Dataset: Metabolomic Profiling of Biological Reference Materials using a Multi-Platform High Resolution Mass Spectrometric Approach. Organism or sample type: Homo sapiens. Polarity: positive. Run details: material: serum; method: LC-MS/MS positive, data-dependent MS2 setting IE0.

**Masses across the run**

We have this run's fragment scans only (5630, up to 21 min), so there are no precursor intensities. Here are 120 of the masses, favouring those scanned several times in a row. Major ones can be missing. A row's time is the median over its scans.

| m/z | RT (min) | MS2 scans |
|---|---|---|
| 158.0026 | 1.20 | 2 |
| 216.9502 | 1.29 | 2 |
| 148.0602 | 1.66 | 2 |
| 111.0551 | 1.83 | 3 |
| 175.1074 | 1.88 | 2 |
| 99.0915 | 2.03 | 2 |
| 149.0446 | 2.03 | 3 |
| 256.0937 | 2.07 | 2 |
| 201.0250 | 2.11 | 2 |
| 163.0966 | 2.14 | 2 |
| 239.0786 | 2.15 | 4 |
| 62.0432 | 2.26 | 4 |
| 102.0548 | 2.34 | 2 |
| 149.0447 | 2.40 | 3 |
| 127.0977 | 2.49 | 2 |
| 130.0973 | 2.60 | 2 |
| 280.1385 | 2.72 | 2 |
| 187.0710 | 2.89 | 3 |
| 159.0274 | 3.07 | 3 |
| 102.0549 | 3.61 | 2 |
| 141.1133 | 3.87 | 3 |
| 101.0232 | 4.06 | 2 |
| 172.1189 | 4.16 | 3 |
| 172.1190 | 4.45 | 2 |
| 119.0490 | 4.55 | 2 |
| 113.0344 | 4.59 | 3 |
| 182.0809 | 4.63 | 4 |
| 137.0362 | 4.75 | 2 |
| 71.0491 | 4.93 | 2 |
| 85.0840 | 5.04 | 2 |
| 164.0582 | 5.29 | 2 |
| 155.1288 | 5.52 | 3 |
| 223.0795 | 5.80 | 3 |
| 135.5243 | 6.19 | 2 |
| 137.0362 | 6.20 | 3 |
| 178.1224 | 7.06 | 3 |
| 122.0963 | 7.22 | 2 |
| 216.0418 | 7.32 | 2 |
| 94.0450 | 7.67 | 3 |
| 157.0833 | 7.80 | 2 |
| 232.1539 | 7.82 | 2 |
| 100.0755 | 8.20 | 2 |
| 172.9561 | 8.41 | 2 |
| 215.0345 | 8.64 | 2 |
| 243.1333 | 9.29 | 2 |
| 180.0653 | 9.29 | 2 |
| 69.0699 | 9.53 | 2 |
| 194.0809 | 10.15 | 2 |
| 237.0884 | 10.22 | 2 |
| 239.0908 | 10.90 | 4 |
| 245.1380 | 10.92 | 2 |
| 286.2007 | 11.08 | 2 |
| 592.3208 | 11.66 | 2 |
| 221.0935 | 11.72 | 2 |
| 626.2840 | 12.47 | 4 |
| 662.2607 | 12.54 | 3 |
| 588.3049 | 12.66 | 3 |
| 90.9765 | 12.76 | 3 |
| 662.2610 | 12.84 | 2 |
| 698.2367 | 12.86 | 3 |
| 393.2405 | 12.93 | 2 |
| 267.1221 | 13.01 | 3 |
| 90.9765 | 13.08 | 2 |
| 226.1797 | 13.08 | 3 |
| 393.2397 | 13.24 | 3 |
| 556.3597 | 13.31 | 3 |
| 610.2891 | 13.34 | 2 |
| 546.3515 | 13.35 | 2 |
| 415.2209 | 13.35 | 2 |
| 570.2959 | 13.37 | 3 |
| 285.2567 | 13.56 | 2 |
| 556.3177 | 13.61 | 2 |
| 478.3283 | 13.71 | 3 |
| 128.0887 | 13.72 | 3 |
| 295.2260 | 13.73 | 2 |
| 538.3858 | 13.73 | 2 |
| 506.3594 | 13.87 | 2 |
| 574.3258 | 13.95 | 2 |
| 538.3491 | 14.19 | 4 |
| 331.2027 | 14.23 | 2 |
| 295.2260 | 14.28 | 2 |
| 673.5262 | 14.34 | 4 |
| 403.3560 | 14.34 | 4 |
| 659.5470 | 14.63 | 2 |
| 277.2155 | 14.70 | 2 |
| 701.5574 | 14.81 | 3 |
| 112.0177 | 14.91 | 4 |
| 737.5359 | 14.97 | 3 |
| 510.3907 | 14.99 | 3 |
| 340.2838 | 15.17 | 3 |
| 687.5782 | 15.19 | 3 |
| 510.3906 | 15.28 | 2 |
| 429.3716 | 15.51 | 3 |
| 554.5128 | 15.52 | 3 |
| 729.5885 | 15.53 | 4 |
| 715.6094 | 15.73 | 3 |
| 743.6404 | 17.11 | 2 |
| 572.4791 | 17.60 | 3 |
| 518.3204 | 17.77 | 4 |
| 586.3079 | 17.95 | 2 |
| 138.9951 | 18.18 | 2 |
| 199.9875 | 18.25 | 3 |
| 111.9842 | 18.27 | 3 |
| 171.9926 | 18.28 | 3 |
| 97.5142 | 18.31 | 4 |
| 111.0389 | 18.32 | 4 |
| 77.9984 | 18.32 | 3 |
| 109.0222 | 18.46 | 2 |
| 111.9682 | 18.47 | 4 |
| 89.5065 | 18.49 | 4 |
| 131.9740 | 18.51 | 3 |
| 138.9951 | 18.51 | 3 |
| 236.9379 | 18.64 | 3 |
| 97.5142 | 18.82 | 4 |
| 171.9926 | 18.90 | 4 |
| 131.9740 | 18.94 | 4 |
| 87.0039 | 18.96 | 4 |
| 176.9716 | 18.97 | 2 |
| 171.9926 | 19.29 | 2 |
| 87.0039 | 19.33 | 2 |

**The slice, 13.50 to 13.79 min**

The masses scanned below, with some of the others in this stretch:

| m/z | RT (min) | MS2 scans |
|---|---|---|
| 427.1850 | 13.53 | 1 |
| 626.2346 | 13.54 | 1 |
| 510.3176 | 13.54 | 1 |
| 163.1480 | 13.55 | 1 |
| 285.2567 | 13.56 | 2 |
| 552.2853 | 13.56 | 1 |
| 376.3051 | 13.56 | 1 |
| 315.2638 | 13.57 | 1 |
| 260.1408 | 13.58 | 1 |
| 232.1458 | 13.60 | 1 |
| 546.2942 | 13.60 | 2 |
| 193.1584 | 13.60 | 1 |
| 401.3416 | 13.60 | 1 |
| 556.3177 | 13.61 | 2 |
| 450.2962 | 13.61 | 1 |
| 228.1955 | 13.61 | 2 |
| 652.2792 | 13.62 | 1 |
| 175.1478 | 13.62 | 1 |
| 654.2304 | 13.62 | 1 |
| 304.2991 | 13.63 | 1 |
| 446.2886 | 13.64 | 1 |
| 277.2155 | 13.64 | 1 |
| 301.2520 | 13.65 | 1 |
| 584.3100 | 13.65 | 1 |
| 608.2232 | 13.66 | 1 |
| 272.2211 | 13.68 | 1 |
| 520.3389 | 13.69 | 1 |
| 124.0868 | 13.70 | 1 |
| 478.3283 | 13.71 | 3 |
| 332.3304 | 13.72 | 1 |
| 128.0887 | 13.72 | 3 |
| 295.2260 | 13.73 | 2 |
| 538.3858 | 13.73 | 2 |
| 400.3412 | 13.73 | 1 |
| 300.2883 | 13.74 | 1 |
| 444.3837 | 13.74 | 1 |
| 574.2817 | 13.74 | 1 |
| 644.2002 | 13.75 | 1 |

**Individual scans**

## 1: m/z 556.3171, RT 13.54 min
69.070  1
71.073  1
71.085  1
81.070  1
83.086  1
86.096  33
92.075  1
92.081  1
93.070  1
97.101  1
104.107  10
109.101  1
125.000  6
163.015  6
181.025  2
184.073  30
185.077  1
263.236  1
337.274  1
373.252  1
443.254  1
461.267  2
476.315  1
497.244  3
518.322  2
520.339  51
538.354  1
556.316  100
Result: Mass differences fit HCl to 520.339. Small ions: 104.107 C5H14NO+, 86.096 C5H12N+. Formula: undetermined. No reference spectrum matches.

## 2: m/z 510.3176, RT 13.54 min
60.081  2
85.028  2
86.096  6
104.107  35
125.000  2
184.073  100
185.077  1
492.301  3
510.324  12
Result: A weak lead: LPC 16:1;O, C24H48NO8P, [M+H]+.
Fragment ions: 510.324: precursor; 184.073: C5H15NO4P+; 104.107: C5H14NO+; 86.096: C5H12N+

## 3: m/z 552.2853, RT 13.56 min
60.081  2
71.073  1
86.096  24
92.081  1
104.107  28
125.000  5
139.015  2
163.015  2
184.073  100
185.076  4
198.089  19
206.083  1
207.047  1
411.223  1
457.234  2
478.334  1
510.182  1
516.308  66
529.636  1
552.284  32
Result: Mass differences fit HCl to 516.308. Small ions: 104.107 C5H14NO+, 86.096 C5H12N+. Formula: undetermined. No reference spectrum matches.

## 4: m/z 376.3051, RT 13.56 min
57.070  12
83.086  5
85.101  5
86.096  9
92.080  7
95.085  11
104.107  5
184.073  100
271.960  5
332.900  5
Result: Small ions: 95.085 C7H11+, 86.096 C5H12N+, 85.101 C6H13+, 83.086 C6H11+, 57.070 C4H9+. Formula: undetermined. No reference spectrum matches.

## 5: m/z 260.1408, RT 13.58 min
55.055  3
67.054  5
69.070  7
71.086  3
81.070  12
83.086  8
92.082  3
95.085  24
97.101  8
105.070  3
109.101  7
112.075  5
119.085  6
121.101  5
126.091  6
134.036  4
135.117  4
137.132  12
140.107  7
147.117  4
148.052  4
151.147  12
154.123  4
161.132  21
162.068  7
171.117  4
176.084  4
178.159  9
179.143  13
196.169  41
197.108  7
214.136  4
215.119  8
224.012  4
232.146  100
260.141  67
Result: Mass differences fit CO to 232.146. Tentative formulas, best first: C12H23NO3P+, score 0.51. The first would be C12H22NO3P as [M+H]+. If C12H23NO3P+: assigned ions: 178.159 C12H20N+, 161.132 C12H17+, 151.147 C11H19+, 147.117 C11H15+, 137.132 C10H17+, 135.117 C10H15+, 121.101 C9H13+, 119.085 C9H11+, 109.101 C8H13+, 97.101 C7H13+, 95.085 C7H11+, 83.086 C6H11+, 81.070 C6H9+, 69.070 C5H9+, 67.054 C5H7+. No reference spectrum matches.

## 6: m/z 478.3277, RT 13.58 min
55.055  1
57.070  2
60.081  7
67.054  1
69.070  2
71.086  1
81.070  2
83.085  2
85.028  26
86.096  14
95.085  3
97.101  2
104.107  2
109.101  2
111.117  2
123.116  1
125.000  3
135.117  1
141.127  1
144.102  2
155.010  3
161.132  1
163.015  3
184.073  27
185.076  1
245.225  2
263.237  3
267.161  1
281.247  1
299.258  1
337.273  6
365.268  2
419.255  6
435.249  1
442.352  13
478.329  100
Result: Best ion formula, uncertain: C24H49NO6P+.
Fragment ions: 478.329: precursor; 419.255: C21H40O6P+ (loss of C3H9N); 337.273: C21H37O3+; 299.258: C18H35O3+; 263.237: C18H31O+; 245.225: C18H29+; 184.073: C5H15NO4P+; 163.015: C5H8O4P+; 155.010: C3H8O5P+; 144.102: C7H14NO2+; 125.000: C2H6O4P+; 123.116: C9H15+; 111.117: C8H15+; 109.101: C8H13+; 104.107: C5H14NO+; 97.101: C7H13+; 95.085: C7H11+; 86.096: C5H12N+; 85.028: C4H5O2+; 83.085: C6H11+; 81.070: C6H9+; 71.086: C5H11+; 69.070: C5H9+; 60.081: C3H10N+; 57.070: C4H9+

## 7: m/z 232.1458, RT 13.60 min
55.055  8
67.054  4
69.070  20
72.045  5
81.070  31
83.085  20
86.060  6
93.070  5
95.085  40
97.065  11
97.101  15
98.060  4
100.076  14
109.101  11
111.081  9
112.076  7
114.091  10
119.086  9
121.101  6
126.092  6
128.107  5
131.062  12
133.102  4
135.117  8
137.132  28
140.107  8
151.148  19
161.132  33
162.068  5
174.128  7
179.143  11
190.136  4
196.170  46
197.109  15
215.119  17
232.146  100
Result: Mass differences fit NH3 to 215.119, H2O + NH3 to 197.109, HCl to 196.170. Small ions: 174.128 C12H16N+, 161.132 C12H17+, 151.148 C11H19+, 140.107 C8H14NO+, 137.132 C10H17+, 135.117 C10H15+, 128.107 C7H14NO+, 126.092 C7H12NO+, 121.101 C9H13+, 119.086 C9H11+, 114.091 C6H12NO+, 112.076 C6H10NO+, 111.081 C7H11O+, 109.101 C8H13+, 100.076 C5H10NO+, 98.060 C5H8NO+, 97.101 C7H13+, 97.065 C6H9O+, 95.085 C7H11+, 93.070 C7H9+, 86.060 C4H8NO+, 83.085 C6H11+, 81.070 C6H9+, 72.045 C3H6NO+, 69.070 C5H9+, 67.054 C5H7+, 55.055 C4H7+. Tentative formulas, best first: C12H23ClNO+, score 0.10. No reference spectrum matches.

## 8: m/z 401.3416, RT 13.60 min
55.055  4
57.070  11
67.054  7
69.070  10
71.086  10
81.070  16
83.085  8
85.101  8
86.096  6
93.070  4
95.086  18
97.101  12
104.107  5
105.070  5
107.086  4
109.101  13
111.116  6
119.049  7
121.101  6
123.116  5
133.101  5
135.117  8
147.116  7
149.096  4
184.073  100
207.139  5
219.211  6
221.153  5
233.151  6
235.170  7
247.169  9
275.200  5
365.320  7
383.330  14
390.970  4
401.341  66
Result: Small ions: 147.116 C11H15+, 135.117 C10H15+, 133.101 C10H13+, 121.101 C9H13+, 111.116 C8H15+, 109.101 C8H13+, 97.101 C7H13+, 95.086 C7H11+, 86.096 C5H12N+, 85.101 C6H13+, 83.085 C6H11+, 81.070 C6H9+, 71.086 C5H11+, 69.070 C5H9+, 67.054 C5H7+, 57.070 C4H9+. Formula: undetermined. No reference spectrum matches.

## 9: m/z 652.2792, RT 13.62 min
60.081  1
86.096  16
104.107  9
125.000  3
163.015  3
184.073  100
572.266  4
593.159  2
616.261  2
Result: Small ions: 104.107 C5H14NO+, 86.096 C5H12N+. Formula: undetermined. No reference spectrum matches.

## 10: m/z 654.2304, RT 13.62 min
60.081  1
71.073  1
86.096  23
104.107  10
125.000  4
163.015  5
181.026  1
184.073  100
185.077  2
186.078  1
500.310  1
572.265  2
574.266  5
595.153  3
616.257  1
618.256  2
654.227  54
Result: Small ions: 104.107 C5H14NO+, 86.096 C5H12N+. Formula: undetermined. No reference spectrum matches.

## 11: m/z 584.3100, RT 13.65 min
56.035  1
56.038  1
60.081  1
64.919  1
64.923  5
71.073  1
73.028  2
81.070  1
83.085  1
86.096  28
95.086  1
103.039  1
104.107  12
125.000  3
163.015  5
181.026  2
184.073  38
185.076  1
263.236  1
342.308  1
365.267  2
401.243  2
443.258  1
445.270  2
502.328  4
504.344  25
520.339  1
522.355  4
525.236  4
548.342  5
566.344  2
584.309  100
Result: A weak lead: LPC 20:3, C28H52NO7P, [M+K]+.
Fragment ions: 584.309: precursor; 525.236: C25H43KO7P+ (loss of C3H9N); 365.267: C22H37O4+; 104.107: C5H14NO+; 86.096: C5H12N+; 73.028: C3H5O2+

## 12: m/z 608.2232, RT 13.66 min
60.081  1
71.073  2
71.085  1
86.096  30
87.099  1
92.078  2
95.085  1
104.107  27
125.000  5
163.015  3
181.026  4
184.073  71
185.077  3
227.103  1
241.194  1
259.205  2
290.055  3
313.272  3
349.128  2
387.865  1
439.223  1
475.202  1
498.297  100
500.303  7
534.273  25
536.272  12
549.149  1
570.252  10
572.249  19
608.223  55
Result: Small ions: 104.107 C5H14NO+, 86.096 C5H12N+. Formula: undetermined. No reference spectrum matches.

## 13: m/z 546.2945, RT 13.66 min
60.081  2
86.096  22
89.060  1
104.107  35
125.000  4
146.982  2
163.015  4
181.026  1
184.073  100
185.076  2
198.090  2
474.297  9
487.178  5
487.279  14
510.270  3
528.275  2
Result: Small ions: 104.107 C5H14NO+, 86.096 C5H12N+. Formula: undetermined. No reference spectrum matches.

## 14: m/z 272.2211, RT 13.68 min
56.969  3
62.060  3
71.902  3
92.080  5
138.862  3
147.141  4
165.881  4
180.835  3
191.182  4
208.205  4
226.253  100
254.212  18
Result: Best ion formula, uncertain: C15H30NO3+. Much of the strong signal is not assigned to this ion.

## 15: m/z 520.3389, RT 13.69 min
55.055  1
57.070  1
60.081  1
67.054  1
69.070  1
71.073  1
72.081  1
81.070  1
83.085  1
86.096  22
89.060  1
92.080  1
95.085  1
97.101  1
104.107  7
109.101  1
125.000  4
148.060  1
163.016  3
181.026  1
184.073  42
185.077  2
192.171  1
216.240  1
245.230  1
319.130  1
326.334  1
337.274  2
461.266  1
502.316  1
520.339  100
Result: Probably LPC 18:2, C26H50NO7P, as [M+H]+.
Fragment ions: 520.339: precursor; 337.274: C21H37O3+; 184.073: C5H15NO4P+; 163.016: C5H8O4P+; 125.000: C2H6O4P+; 104.107: C5H14NO+; 86.096: C5H12N+

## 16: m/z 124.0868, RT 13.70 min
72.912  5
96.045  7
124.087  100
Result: Composition C6H10N3+; not identified further. This scan alone may not settle the call.

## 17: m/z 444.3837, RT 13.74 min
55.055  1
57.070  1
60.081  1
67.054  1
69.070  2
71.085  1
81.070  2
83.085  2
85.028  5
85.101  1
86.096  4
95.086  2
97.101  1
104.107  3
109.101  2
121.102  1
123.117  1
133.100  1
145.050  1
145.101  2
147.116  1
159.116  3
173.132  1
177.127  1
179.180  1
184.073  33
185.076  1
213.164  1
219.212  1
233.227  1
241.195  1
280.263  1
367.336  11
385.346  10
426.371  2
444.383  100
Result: Small ions: 159.116 C12H15+, 109.101 C8H13+, 104.107 C5H14NO+, 95.086 C7H11+, 86.096 C5H12N+, 85.028 C4H5O2+. Formula: undetermined. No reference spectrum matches.

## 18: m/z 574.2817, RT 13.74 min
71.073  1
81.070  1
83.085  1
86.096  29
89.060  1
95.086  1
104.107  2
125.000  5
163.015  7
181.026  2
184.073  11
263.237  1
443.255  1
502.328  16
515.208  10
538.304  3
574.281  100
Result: Mass differences fit HCl to 538.304, C3H9N to 515.208. Small ions: 104.107 C5H14NO+, 86.096 C5H12N+. Formula: undetermined. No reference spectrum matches.

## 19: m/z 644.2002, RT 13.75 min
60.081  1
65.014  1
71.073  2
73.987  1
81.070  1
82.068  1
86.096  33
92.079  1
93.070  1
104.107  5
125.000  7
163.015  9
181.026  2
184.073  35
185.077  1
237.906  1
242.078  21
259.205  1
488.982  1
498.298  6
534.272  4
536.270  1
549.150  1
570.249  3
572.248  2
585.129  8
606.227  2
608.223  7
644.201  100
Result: Mass differences fit HCl to 608.223. Small ions: 104.107 C5H14NO+, 86.096 C5H12N+. Formula: undetermined. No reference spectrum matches.

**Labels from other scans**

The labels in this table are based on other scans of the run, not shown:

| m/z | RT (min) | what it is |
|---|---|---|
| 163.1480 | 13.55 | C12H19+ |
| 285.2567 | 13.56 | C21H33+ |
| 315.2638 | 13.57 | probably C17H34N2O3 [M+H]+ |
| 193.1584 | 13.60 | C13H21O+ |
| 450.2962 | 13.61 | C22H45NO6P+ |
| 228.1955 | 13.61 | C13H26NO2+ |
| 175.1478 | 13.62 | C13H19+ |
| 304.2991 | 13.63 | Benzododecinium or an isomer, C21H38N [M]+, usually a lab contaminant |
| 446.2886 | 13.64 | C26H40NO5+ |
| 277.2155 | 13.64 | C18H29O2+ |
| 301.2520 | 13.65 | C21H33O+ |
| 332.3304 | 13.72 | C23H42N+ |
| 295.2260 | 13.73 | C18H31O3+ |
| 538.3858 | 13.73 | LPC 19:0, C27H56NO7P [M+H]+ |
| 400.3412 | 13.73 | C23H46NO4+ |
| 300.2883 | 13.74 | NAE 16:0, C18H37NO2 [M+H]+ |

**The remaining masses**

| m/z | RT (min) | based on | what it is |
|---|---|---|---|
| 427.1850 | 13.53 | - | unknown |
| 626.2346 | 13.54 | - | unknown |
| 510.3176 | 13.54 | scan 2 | tentatively LPC 16:1;O, C24H48NO8P [M+H]+ |
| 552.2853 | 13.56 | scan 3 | unknown |
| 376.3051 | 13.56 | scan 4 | unknown |
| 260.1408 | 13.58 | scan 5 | unknown |
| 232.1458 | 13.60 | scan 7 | unknown |
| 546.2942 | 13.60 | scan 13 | unknown |
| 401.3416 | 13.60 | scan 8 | unknown |
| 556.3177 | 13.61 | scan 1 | unknown |
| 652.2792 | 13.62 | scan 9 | unknown |
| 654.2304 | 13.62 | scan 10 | unknown |
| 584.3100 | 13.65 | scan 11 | tentatively LPC 20:3, C28H52NO7P [M+K]+ |
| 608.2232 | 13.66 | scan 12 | unknown |
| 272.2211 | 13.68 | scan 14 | tentatively C15H30NO3+ (the spectrum may be mixed) |
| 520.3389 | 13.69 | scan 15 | likely LPC 18:2, C26H50NO7P [M+H]+ |
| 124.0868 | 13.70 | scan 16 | probably C6H10N3+ |
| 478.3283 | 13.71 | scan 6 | tentatively C24H49NO6P+ |
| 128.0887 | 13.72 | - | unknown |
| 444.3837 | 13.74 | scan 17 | unknown |
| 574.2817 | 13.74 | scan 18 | unknown |
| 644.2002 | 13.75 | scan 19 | unknown |